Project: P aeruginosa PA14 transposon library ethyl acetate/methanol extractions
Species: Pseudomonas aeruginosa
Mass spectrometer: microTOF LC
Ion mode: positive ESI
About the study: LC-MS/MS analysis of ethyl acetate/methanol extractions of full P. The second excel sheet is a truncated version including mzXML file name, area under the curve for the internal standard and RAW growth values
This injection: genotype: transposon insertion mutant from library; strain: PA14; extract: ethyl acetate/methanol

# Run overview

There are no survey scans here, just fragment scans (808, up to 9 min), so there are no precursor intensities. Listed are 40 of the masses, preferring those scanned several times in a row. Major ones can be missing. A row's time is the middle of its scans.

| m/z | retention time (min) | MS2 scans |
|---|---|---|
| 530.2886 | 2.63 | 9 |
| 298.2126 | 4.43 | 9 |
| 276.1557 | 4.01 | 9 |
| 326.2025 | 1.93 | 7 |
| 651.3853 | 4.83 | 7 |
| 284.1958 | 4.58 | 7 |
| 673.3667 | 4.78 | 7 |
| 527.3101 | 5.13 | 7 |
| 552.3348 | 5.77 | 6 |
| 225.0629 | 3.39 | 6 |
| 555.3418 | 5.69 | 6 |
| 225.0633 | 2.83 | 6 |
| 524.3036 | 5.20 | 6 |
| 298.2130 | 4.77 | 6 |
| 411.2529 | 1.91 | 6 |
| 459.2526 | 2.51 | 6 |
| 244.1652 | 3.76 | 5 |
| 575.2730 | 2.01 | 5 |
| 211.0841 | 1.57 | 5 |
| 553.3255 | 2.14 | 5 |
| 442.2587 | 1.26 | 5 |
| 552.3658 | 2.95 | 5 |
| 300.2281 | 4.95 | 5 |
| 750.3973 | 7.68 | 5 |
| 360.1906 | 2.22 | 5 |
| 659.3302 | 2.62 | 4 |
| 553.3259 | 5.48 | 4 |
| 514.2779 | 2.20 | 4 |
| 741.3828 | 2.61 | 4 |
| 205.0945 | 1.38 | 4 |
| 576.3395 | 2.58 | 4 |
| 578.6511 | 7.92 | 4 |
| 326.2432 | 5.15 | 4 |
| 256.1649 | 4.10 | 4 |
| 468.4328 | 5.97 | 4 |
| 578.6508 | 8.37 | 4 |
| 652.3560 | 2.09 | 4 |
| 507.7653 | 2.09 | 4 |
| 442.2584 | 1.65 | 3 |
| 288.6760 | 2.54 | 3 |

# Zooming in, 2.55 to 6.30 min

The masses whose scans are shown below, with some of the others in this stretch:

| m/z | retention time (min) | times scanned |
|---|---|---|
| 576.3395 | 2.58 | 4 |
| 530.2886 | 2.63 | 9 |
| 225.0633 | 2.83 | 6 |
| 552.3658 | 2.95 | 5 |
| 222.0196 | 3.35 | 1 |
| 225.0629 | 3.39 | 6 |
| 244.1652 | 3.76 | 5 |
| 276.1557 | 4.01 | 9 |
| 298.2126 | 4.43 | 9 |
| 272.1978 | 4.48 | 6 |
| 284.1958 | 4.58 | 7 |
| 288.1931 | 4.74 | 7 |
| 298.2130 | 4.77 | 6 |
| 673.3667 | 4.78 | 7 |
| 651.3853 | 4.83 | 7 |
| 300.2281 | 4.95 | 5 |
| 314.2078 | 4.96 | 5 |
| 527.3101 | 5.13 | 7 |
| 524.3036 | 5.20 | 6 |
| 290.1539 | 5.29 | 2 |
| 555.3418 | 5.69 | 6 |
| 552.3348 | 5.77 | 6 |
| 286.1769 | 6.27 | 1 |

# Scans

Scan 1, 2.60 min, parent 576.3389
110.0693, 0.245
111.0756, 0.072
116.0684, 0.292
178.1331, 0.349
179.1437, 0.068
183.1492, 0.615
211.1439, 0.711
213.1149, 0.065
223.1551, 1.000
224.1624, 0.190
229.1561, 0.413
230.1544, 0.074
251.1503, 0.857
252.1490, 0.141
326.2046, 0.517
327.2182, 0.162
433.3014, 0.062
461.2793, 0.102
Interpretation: Ion formula probably C29H46N5O7+. This ion alone may not settle the call.
Peak formulas, by exact mass: 461.2793 C24H37N4O5+ | 252.1490 C16H18N3+ | 230.1544 C15H20NO+ | 211.1439 C11H19N2O2+ | 183.1492 C10H19N2O+ | 179.1437 C12H19O+ | 178.1331 C10H16N3+

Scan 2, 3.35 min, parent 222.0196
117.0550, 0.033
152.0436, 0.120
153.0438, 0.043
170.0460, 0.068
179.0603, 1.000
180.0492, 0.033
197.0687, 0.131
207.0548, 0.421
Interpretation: Likely metal adduct ion. This scan alone may not settle the call.

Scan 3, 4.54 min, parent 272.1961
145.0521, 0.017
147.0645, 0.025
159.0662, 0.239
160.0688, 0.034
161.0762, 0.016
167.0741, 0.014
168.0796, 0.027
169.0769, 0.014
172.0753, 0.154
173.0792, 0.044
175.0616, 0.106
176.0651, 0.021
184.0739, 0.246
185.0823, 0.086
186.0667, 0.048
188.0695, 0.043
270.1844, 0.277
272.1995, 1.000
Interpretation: Reads as magnesium adduct ion (MgC13H27N3Na+). This scan alone may not settle the call.

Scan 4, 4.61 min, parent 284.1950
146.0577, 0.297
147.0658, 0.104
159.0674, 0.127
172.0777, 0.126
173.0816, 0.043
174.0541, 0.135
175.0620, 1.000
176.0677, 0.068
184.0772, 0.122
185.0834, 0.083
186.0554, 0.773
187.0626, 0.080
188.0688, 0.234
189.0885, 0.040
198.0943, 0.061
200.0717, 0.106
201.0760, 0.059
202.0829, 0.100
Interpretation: Reads as calcium adduct ion (CaC13H30N3O+).

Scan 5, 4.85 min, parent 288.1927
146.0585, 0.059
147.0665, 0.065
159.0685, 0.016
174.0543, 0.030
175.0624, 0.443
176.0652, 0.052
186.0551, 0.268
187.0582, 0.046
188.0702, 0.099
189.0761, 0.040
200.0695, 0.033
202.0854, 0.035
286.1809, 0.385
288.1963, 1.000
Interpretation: Ion formula C18H26NO2+; adduct and structure open.

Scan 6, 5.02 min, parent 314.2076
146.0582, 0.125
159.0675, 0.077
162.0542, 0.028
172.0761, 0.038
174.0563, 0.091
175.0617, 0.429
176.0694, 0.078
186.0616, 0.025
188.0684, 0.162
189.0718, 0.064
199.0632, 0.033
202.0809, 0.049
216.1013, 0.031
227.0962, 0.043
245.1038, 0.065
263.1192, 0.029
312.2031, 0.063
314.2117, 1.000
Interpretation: Reads as magnesium adduct ion (MgC16H33NOCl+).

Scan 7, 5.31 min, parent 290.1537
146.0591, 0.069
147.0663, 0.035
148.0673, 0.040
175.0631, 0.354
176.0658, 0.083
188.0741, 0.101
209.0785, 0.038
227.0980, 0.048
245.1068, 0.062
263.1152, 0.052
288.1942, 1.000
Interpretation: Reads as calcium adduct ion (CaC13H29NOCl+).

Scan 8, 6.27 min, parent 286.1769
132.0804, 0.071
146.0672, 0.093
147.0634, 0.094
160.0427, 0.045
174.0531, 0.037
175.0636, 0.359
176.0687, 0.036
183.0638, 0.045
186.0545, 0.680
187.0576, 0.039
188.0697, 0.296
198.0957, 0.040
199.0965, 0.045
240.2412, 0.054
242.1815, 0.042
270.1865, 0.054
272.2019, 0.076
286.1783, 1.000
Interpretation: Ion C18H24NO2+, likely [M+H]+ of C18H23NO2; structure open.
Peak formulas, by exact mass: 286.1783 C18H24NO2+ precursor | 188.0697 C11H10NO2+ loss of C7H14 | 186.0545 C11H8NO2+ | 174.0531 C10H8NO2+ | 132.0804 C9H10N+
Ranked candidates for C18H23NO2 [M+H]+: 19% 1-hydroxy-2-(non-1-en-1-yl)quinolin-4-one, CCCCCCCC=Cc1cc(=O)c2ccccc2n1O | 4% 1-hydroxy-2-[(E)-non-2-enyl]quinolin-4-one, CCCCCCC=CCc1cc(=O)c2ccccc2n1O | 77% none of these

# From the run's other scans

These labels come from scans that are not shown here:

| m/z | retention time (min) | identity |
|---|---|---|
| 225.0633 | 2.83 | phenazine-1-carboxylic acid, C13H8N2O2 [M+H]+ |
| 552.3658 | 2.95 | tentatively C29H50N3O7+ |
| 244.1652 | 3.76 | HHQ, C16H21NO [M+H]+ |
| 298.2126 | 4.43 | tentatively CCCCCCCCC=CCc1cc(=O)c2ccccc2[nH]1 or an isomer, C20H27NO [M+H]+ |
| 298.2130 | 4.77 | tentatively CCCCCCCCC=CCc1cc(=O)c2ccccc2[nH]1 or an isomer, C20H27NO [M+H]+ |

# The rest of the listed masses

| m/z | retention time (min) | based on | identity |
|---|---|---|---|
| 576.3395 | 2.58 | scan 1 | tentatively C29H46N5O7+ |
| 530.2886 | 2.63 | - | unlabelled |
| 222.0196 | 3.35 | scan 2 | probably a metal adduct ion |
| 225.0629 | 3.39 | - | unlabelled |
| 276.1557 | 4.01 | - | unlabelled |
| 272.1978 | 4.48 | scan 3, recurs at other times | probably a magnesium adduct ion (perhaps background, or a peak's tail) |
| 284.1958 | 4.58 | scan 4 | probably a calcium adduct ion |
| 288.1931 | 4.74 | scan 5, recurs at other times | probably C18H26NO2+ (perhaps background, or a peak's tail) |
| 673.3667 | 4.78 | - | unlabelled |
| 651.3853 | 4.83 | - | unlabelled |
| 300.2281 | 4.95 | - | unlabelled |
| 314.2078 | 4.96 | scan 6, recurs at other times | probably a magnesium adduct ion (perhaps background, or a peak's tail) |
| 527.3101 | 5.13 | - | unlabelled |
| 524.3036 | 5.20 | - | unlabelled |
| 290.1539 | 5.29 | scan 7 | probably a calcium adduct ion |
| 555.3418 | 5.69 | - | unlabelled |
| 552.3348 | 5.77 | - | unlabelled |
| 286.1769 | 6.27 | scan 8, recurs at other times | probably C18H23NO2 [M+H]+ (perhaps background, or a peak's tail) |